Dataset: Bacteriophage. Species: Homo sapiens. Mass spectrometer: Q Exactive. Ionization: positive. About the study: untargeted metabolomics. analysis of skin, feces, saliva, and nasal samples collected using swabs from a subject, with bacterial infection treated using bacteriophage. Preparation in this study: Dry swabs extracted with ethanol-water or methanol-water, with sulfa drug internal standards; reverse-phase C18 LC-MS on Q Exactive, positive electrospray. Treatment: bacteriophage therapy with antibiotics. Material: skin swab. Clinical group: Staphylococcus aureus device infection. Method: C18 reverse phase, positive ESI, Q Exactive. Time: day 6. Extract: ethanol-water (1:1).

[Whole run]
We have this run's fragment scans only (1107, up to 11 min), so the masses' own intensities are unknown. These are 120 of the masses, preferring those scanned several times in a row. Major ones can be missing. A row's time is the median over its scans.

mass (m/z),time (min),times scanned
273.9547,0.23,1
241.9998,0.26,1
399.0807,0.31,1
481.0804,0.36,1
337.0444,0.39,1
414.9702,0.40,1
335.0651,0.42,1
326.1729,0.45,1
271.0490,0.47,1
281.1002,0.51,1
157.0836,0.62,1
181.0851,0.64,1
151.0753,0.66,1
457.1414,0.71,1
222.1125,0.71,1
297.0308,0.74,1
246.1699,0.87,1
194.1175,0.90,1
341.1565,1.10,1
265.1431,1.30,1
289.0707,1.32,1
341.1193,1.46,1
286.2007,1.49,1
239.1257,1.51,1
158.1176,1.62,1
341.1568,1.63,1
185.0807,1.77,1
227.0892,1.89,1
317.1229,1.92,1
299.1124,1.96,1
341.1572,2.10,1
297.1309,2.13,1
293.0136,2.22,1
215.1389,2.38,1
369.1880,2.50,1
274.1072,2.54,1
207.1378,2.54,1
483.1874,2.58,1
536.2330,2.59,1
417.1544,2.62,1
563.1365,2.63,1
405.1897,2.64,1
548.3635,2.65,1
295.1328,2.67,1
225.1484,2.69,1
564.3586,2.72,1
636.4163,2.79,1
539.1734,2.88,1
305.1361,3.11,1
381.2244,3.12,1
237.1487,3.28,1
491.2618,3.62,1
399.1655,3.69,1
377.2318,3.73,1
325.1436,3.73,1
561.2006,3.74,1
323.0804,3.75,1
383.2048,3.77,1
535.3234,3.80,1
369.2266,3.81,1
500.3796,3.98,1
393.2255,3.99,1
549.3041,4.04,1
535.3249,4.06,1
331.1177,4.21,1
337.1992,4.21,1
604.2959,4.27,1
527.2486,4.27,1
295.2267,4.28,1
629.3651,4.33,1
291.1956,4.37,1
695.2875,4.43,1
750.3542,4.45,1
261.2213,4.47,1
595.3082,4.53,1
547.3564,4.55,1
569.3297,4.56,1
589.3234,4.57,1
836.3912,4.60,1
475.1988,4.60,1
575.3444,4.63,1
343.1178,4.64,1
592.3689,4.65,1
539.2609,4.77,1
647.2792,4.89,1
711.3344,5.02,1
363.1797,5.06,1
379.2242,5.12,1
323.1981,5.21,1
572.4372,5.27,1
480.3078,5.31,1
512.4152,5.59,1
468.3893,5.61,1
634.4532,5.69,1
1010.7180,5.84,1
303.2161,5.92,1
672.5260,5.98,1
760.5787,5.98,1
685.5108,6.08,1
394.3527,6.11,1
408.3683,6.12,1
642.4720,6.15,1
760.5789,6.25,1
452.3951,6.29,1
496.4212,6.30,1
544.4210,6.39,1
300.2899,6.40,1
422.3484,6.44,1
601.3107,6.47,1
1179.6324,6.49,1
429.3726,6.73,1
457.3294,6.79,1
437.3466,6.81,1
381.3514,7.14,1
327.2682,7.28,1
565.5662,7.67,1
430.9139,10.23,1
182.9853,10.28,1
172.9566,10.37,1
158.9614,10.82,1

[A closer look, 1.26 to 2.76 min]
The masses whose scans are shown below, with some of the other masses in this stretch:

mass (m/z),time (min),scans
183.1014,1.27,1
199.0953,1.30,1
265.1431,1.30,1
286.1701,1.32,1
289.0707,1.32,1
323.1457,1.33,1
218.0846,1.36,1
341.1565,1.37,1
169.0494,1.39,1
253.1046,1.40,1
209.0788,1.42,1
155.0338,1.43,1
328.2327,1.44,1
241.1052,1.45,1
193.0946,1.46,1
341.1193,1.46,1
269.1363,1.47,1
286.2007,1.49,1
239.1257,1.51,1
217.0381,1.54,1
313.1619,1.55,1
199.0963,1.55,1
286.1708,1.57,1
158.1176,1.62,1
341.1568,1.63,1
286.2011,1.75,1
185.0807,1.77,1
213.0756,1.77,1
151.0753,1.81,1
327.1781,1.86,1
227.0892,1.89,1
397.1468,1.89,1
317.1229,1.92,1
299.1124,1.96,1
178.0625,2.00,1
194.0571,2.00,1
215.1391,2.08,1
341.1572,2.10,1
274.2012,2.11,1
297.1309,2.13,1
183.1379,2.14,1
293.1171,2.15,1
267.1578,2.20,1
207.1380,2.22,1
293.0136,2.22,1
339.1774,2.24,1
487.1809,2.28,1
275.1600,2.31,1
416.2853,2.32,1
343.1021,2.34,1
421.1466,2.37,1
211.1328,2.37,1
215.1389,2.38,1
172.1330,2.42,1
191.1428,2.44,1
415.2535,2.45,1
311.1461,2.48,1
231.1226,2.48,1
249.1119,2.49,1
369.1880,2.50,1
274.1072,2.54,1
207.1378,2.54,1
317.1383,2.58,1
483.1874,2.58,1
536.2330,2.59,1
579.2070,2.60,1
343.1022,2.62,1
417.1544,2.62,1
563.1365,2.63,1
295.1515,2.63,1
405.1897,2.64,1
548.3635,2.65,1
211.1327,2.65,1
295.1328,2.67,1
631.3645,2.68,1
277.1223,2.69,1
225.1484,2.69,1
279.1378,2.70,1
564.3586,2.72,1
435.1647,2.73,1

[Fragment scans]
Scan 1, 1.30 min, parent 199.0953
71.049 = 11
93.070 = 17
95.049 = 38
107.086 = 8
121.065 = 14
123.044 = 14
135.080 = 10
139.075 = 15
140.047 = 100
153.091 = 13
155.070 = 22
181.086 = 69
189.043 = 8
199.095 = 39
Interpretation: Neutral losses: C2H4O2 to 139.075. Small ions: 155.070 C8H11O3+, 153.091 C9H13O2+, 135.080 C9H11O+, 123.044 C7H7O2+, 121.065 C8H9O+, 107.086 C8H11+, 95.049 C6H7O+, 93.070 C7H9+, 71.049 C4H7O+.

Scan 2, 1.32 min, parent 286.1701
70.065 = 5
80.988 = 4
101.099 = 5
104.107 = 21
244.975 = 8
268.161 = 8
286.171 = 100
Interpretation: Neutral losses: H2O to 268.161. Small ions: 104.107 C5H14NO+, 70.065 C4H8N+. Commonly read as 104.107 (choline), 70.065 (proline immonium), though other structures fit.

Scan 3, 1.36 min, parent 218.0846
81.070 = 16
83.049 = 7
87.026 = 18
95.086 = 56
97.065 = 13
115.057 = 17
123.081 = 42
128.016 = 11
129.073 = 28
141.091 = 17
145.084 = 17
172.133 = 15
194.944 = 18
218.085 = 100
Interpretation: Ion C9H16NO3S+, likely [M+H]+ of C9H15NO3S; structure open.
Peak assignments: m/z 81.070 C6H9+ | m/z 83.049 C5H7O+ | m/z 87.026 C4H7S+ | m/z 95.086 C7H11+ | m/z 97.065 C6H9O+ | m/z 115.057 C6H11S+ | m/z 123.081 C8H11O+ (loss of CH5NO2S) | m/z 128.016 C5H6NOS+ (loss of C4H10O2) | m/z 129.073 C7H13S+ (loss of C2H3NO3) | m/z 141.091 C8H13O2+ (loss of CH3NOS) | m/z 218.085 precursor

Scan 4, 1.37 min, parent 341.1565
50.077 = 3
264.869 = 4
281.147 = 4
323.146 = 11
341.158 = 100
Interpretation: Best ion formula, uncertain: C15H26NaO7+.

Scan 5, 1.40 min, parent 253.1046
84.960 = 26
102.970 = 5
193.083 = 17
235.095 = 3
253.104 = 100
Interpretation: Best ion formula, uncertain: C11H18NaO5+.

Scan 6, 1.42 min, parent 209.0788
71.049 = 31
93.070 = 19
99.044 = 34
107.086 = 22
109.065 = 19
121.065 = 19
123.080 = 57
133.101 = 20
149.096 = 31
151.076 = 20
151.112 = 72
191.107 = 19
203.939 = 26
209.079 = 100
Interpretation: Small ions: 123.080 C8H11O+, 109.065 C7H9O+, 107.086 C8H11+, 99.044 C5H7O2+, 93.070 C7H9+, 71.049 C4H7O+.

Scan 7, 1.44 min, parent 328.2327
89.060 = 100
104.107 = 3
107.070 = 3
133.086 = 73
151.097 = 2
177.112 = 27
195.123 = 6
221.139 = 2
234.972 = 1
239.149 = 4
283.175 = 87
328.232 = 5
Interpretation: Tentatively CCOCCOCCOCCOCCOCCOCCO (C14H30O7, [M+NH4]+). Likely class: Organooxygen compounds.
Peak assignments: m/z 89.060 C4H9O2+ | m/z 133.086 C6H13O3+ | m/z 177.112 C8H17O4+ | m/z 195.123 C8H19O5+ | m/z 239.149 C10H23O6+ (loss of C4H11NO) | m/z 283.175 C12H27O7+ (loss of C2H7N) | m/z 328.232 precursor
Structure candidates for C14H30O7 [M+NH4]+, most likely first: CCOCCOCCOCCOCCOCCOCCO (0.63) | none of these (0.37)

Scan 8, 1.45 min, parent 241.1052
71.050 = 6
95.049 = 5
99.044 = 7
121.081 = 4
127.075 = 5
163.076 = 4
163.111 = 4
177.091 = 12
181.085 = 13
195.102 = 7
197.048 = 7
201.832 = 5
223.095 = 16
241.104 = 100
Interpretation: Composition C10H18NaO5+; not identified further. A better scan would help confirm this.

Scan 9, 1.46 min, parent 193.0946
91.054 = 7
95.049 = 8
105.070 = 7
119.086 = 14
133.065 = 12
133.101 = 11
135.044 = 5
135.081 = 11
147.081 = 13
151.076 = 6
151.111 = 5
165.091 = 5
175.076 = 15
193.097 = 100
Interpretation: Small ions: 95.049 C6H7O+.

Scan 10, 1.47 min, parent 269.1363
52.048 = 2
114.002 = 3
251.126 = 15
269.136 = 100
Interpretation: Best ion formula, uncertain: C12H22NaO5+. A better scan would help confirm this.
Peak assignments: m/z 251.126 C12H20NaO4+ (loss of H2O) | m/z 269.136 precursor

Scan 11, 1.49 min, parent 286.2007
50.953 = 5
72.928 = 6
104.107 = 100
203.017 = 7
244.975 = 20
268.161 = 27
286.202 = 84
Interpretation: Best ion formula, uncertain: C15H28NO4+.
Peak assignments: m/z 104.107 C5H14NO+ | m/z 286.202 precursor

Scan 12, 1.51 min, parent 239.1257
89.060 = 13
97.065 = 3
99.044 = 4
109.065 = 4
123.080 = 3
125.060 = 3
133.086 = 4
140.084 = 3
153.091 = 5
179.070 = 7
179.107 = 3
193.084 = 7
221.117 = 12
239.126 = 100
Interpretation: Ion C11H20NaO4+, likely [M+Na]+ of C11H20O4; structure open. A better scan would help confirm this.
Peak assignments: m/z 89.060 C4H9O2+ | m/z 97.065 C6H9O+ | m/z 99.044 C5H7O2+ | m/z 109.065 C7H9O+ | m/z 123.080 C8H11O+ | m/z 125.060 C7H9O2+ | m/z 133.086 C6H13O3+ | m/z 153.091 C9H13O2+ | m/z 179.107 C11H15O2+ | m/z 193.084 C9H14NaO3+ (loss of C2H6O) | m/z 239.126 precursor

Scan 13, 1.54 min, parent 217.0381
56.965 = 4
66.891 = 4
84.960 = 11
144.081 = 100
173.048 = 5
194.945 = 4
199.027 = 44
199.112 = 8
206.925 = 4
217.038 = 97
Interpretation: Neutral losses: H2O to 199.027.

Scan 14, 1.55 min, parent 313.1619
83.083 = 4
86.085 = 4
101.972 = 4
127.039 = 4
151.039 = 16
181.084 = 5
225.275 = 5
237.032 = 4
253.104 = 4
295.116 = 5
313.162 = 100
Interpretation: Best ion formula, uncertain: C14H26NaO6+.
Peak assignments: m/z 127.039 C6H7O3+ | m/z 151.039 C8H7O3+ | m/z 181.084 C8H14NaO3+ | m/z 253.104 C11H18NaO5+ (loss of C3H8O) | m/z 313.162 precursor
Structure candidates for C14H26O6 [M+Na]+, most likely first: 6-[2-(2-butoxyethoxy)ethoxy]-6-oxohexanoic acid, CCCCOCCOCCOC(=O)CCCCC(=O)O (0.12) | CC(O)CC(=O)OCCC(C)CCOC(=O)CC(C)O (0.04) | ethyl 6-(1-butoxyethylperoxy)-6-oxohexanoate, CCCCOC(C)OOC(=O)CCCCC(=O)OCC (0.04) | none of these (0.80)

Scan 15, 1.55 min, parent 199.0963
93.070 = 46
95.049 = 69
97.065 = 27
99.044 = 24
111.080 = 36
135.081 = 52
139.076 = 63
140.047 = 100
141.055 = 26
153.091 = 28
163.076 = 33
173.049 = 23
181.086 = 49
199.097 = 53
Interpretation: Ion C10H15O4+, likely [M+H]+ of C10H14O4; structure open. A better scan would help confirm this.
Peak assignments: m/z 93.070 C7H9+ | m/z 95.049 C6H7O+ | m/z 97.065 C6H9O+ | m/z 99.044 C5H7O2+ | m/z 111.080 C7H11O+ (loss of C3H4O3) | m/z 135.081 C9H11O+ (loss of CH2O2 + H2O) | m/z 139.076 C8H11O2+ (loss of C2H4O2) | m/z 140.047 C7H8O3+• | m/z 141.055 C7H9O3+ (loss of C3H6O) | m/z 153.091 C9H13O2+ (loss of CH2O2) | m/z 163.076 C10H11O2+ (loss of 2 H2O) | m/z 181.086 C10H13O3+ (loss of H2O) | m/z 199.097 precursor

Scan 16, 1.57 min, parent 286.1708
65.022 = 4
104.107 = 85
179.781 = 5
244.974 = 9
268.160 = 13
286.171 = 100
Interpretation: Neutral losses: H2O to 268.160.

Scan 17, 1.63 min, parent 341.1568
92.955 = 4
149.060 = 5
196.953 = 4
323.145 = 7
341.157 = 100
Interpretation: Best ion formula, uncertain: C15H26NaO7+. A better scan would help confirm this.
Peak assignments: m/z 149.060 C9H9O2+ | m/z 323.145 C15H24NaO6+ (loss of H2O) | m/z 341.157 precursor

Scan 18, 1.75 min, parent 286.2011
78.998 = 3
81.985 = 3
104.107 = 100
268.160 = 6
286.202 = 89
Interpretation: Best ion formula, uncertain: C15H28NO4+.
Peak assignments: m/z 104.107 C5H14NO+ | m/z 286.202 precursor

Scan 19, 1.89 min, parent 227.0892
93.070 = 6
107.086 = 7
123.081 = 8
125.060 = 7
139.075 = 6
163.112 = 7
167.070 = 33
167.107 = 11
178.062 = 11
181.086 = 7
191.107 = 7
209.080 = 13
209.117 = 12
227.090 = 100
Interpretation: Best ion formula, uncertain: C9H16NaO5+. The call may need more than this one scan.
Peak assignments: m/z 93.070 C7H9+ | m/z 107.086 C8H11+ | m/z 123.081 C8H11O+ | m/z 125.060 C7H9O2+ | m/z 139.075 C8H11O2+ | m/z 167.070 C9H11O3+ | m/z 227.090 precursor

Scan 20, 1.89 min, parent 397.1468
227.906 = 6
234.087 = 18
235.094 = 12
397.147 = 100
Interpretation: Ion C17H26NaO9+, likely [M+Na]+ of C17H26O9; structure open.
Peak assignments: m/z 234.087 C11H15NaO4+• | m/z 235.094 C11H16NaO4+ | m/z 397.147 precursor
Structure candidates for C17H26O9 [M+Na]+, most likely first: Dihydrosyringin, COc1cc(CCCO)cc(OC)c1OC1OC(CO)C(O)C(O)C1O (0.37) | CCC(O)c1cc(OC)c(OC2OC(CO)C(O)C(O)C2O)c(OC)c1 (0.14) | COc1cc(CCCO)cc(CO)c1OC1OC(CO)C(O)C(O)C1O (0.05) | none of these (0.44)

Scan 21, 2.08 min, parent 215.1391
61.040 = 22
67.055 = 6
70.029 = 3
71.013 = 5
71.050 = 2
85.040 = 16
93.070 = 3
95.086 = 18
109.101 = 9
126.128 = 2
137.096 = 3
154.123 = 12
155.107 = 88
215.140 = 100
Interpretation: Tentatively Dethiobiotin, CC1NC(=O)NC1CCCCCC(=O)O (C10H18N2O3, [M+H]+).
Peak assignments: m/z 67.055 C5H7+ | m/z 71.013 C3H3O2+ | m/z 85.040 C3H5N2O+ | m/z 95.086 C7H11+ | m/z 109.101 C8H13+ | m/z 154.123 C9H16NO+ (loss of CH3NO2) | m/z 155.107 C9H15O2+ (loss of CH4N2O) | m/z 215.140 precursor
Structure candidates for C10H18N2O3 [M+H]+, most likely first: Dethiobiotin, CC1NC(=O)NC1CCCCCC(=O)O (0.59) | none of these (0.41)

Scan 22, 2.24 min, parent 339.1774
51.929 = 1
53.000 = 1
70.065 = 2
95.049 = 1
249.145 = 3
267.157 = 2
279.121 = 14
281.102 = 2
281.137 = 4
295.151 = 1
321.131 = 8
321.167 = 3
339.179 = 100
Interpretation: Neutral losses: H2O to 321.167. Small ions: 95.049 C6H7O+, 70.065 C4H8N+.

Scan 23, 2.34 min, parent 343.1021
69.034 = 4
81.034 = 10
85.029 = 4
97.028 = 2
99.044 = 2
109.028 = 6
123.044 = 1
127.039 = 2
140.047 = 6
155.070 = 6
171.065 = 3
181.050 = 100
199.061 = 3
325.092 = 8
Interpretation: Tentatively COc1cc(C(=O)OCC2OC(O)C(O)C(O)C2O)cc(OC)c1O or a related isomer (C15H20O10, [M+H-H2O]+). Likely class: Tannins.
Peak assignments: m/z 69.034 C4H5O+ | m/z 81.034 C5H5O+ | m/z 85.029 C4H5O2+ | m/z 109.028 C6H5O2+ | m/z 155.070 C8H11O3+ | m/z 181.050 C9H9O4+ | m/z 325.092 C15H17O8+ (loss of H2O)

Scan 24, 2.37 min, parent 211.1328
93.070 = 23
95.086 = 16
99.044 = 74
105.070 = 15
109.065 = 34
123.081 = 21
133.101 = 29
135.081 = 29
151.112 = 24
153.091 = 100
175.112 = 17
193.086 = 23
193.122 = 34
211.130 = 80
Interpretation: Neutral losses: H2O to 193.122, 2 H2O to 175.112, C2H4O2 to 151.112. Small ions: 151.112 C10H15O+, 135.081 C9H11O+, 133.101 C10H13+, 123.081 C8H11O+, 109.065 C7H9O+, 105.070 C8H9+, 99.044 C5H7O2+, 95.086 C7H11+, 93.070 C7H9+.

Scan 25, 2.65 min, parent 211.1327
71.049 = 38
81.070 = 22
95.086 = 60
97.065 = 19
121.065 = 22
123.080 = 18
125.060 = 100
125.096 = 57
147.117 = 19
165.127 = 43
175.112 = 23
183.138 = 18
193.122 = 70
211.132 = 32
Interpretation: Composition C12H19O3+; not identified further.
Peak assignments: m/z 71.049 C4H7O+ | m/z 81.070 C6H9+ | m/z 95.086 C7H11+ | m/z 97.065 C6H9O+ | m/z 121.065 C8H9O+ (loss of C4H10O2) | m/z 123.080 C8H11O+ (loss of C4H8O2) | m/z 125.060 C7H9O2+ (loss of C5H10O) | m/z 125.096 C8H13O+ (loss of C4H6O2) | m/z 147.117 C11H15+ (loss of CH2O2 + H2O) | m/z 165.127 C11H17O+ (loss of CH2O2) | m/z 175.112 C12H15O+ (loss of 2 H2O) | m/z 183.138 C11H19O2+ (loss of CO) | m/z 193.122 C12H17O2+ (loss of H2O) | m/z 211.132 precursor
Structure candidates for C12H18O3 [M+H]+, most likely first: Pestatheranone A, CCCC(=O)CCCC1=C(C)C(=O)OC1 (0.16) | none of these (0.84)

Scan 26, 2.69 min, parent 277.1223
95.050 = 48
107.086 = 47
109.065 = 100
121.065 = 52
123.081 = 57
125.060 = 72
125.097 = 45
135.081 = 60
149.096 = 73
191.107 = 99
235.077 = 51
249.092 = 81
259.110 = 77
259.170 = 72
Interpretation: Best ion formula, uncertain: C19H17O2+.
Peak assignments: m/z 95.050 C6H7O+ | m/z 107.086 C8H11+ | m/z 109.065 C7H9O+ | m/z 121.065 C8H9O+ | m/z 123.081 C8H11O+ | m/z 125.060 C7H9O2+ | m/z 135.081 C9H11O+ | m/z 249.092 C17H13O2+ (loss of C2H4)

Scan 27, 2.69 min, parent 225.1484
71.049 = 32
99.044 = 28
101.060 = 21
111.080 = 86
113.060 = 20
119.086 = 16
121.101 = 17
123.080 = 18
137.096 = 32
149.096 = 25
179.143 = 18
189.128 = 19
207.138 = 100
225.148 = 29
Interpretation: Ion C13H21O3+, likely [M+H]+ of C13H20O3; structure open.
Peak assignments: m/z 71.049 C4H7O+ | m/z 99.044 C5H7O2+ | m/z 101.060 C5H9O2+ | m/z 111.080 C7H11O+ | m/z 113.060 C6H9O2+ | m/z 119.086 C9H11+ | m/z 121.101 C9H13+ | m/z 123.080 C8H11O+ | m/z 137.096 C9H13O+ (loss of C4H8O2) | m/z 149.096 C10H13O+ (loss of C3H8O2) | m/z 179.143 C12H19O+ (loss of CH2O2) | m/z 189.128 C13H17O+ (loss of 2 H2O) | m/z 207.138 C13H19O2+ (loss of H2O) | m/z 225.148 precursor

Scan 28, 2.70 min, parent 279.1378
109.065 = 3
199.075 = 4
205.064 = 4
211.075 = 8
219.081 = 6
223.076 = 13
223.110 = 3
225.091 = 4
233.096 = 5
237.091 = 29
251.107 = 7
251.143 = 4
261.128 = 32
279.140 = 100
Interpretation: Composition C19H19O2+; not identified further.
Peak assignments: m/z 109.065 C7H9O+ | m/z 199.075 C13H11O2+ (loss of C6H8) | m/z 205.064 C15H9O+ (loss of C4H10O) | m/z 211.075 C14H11O2+ (loss of C5H8) | m/z 219.081 C16H11O+ (loss of C3H8O) | m/z 223.076 C15H11O2+ (loss of C4H8) | m/z 225.091 C15H13O2+ (loss of C4H6) | m/z 233.096 C17H13O+ (loss of C2H6O) | m/z 237.091 C16H13O2+ (loss of C3H6) | m/z 251.107 C17H15O2+ (loss of C2H4) | m/z 251.143 C18H19O+ (loss of CO) | m/z 261.128 C19H17O+ (loss of H2O) | m/z 279.140 precursor

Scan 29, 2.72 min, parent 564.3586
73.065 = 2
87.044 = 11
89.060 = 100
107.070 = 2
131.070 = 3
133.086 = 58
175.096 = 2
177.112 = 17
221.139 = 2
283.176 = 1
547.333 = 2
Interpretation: Neutral formula C24H50O13 ([M+NH4]+); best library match dodecaethylene glycol, SMILES OCCOCCOCCOCCOCCOCCOCCOCCOCCOCCOCCOCCO. Class: Organic oxygen compounds / Organooxygen compounds.
Peak assignments: m/z 73.065 C4H9O+ | m/z 87.044 C4H7O2+ | m/z 89.060 C4H9O2+ | m/z 131.070 C6H11O3+ | m/z 133.086 C6H13O3+ | m/z 175.096 C8H15O4+ | m/z 177.112 C8H17O4+ | m/z 221.139 C10H21O5+ | m/z 547.333 C24H51O13+ (loss of NH3)

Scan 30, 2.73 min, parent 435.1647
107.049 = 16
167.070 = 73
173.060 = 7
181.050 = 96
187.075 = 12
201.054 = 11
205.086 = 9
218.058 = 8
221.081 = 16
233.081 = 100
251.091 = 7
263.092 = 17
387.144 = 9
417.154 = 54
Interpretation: Ion C22H27O9+, likely [M+H]+ of C22H26O9; structure open.
Peak assignments: m/z 107.049 C7H7O+ | m/z 167.070 C9H11O3+ | m/z 173.060 C11H9O2+ | m/z 181.050 C9H9O4+ | m/z 187.075 C12H11O2+ | m/z 201.054 C12H9O3+ | m/z 205.086 C12H13O3+ | m/z 221.081 C12H13O4+ | m/z 233.081 C13H13O4+ | m/z 251.091 C13H15O5+ | m/z 263.092 C14H15O5+ | m/z 387.144 C21H23O7+ (loss of CH4O2) | m/z 417.154 C22H25O8+ (loss of H2O)
Structure candidates for C22H26O9 [M+H]+, most likely first: Ciwujiatone, COc1cc(C(=O)C2COC(c3cc(OC)c(O)c(OC)c3)C2CO)cc(OC)c1O (0.45) | COc1cc(C2OCC3C2COC3(O)c2cc(OC)c(O)c(OC)c2)cc(OC)c1O (in silico) (0.03) | none of these (0.52)

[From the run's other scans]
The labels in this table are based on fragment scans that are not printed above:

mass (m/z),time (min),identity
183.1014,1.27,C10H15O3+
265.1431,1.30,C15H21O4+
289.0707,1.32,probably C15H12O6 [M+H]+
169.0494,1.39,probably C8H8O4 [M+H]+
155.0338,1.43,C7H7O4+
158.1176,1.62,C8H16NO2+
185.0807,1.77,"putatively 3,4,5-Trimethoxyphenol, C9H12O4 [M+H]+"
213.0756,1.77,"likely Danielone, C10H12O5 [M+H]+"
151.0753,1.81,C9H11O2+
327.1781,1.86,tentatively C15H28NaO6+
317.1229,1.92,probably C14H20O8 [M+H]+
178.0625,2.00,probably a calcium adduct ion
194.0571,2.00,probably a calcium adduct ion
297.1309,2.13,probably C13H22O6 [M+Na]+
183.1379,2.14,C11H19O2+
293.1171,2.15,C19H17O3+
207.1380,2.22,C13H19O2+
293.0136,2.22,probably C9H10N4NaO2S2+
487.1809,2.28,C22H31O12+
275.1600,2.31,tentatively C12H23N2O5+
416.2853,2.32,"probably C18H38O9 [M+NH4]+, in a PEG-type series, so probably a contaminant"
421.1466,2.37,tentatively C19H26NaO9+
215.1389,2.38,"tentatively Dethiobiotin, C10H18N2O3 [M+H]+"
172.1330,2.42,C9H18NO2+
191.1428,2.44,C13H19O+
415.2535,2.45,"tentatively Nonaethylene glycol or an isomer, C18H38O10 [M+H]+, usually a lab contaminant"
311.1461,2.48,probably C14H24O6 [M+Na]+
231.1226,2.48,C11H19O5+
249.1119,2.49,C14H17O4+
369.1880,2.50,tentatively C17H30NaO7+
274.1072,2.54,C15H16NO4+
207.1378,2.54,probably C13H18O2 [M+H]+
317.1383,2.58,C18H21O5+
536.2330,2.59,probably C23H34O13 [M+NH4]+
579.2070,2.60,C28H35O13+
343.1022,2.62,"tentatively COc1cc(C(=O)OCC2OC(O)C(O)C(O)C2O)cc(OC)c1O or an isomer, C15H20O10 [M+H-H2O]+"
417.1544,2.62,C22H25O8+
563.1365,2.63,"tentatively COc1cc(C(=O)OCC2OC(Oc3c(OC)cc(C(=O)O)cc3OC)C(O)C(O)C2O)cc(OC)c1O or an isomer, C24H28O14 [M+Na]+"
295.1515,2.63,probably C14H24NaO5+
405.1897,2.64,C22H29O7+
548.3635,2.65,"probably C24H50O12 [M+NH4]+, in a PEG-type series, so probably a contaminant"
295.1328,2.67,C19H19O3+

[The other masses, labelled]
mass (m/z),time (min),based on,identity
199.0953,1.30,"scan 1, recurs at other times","unassigned (perhaps background, or a peak's tail)"
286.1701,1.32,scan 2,unassigned
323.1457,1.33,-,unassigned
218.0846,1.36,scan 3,probably C9H15NO3S [M+H]+
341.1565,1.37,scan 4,tentatively C15H26NaO7+
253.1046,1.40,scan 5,tentatively C11H18NaO5+
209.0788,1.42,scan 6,unassigned
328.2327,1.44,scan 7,"tentatively CCOCCOCCOCCOCCOCCOCCO, C14H30O7 [M+NH4]+, usually a lab contaminant"
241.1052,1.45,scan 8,probably C10H18NaO5+
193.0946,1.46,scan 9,unassigned
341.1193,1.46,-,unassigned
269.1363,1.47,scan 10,tentatively C12H22NaO5+
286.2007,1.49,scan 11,tentatively C15H28NO4+
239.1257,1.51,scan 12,probably C11H20O4 [M+Na]+
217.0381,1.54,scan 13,unassigned
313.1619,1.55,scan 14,tentatively C14H26NaO6+
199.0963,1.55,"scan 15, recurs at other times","probably C10H14O4 [M+H]+ (perhaps background, or a peak's tail)"
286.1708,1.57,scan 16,unassigned
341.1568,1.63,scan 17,tentatively C15H26NaO7+
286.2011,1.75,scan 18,tentatively C15H28NO4+
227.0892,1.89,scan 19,tentatively C9H16NaO5+
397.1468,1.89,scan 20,probably C17H26O9 [M+Na]+
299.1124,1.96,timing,probably [M+H-H2O]+ of the molecule that gives 317.1229 (C14H20O8)
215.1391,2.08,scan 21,"tentatively Dethiobiotin, C10H18N2O3 [M+H]+"
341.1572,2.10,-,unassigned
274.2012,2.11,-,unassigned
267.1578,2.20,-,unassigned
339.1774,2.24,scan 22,unassigned
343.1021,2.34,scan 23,"tentatively COc1cc(C(=O)OCC2OC(O)C(O)C(O)C2O)cc(OC)c1O or an isomer, C15H20O10 [M+H-H2O]+"
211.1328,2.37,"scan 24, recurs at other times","unassigned (perhaps background, or a peak's tail)"
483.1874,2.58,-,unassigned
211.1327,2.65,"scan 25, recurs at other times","C12H19O3+ (perhaps background, or a peak's tail)"
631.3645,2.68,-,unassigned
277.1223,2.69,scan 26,tentatively C19H17O2+
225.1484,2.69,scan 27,probably C13H20O3 [M+H]+
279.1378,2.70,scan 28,C19H19O2+
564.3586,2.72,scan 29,"putatively dodecaethylene glycol, C24H50O13 [M+NH4]+, usually a lab contaminant"
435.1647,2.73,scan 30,probably C22H26O9 [M+H]+

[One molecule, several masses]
- At 1.92 min, 2 masses probably come from one molecule, C14H20O8: 317.1229 [M+H]+ and 299.1124 [M+H-H2O]+.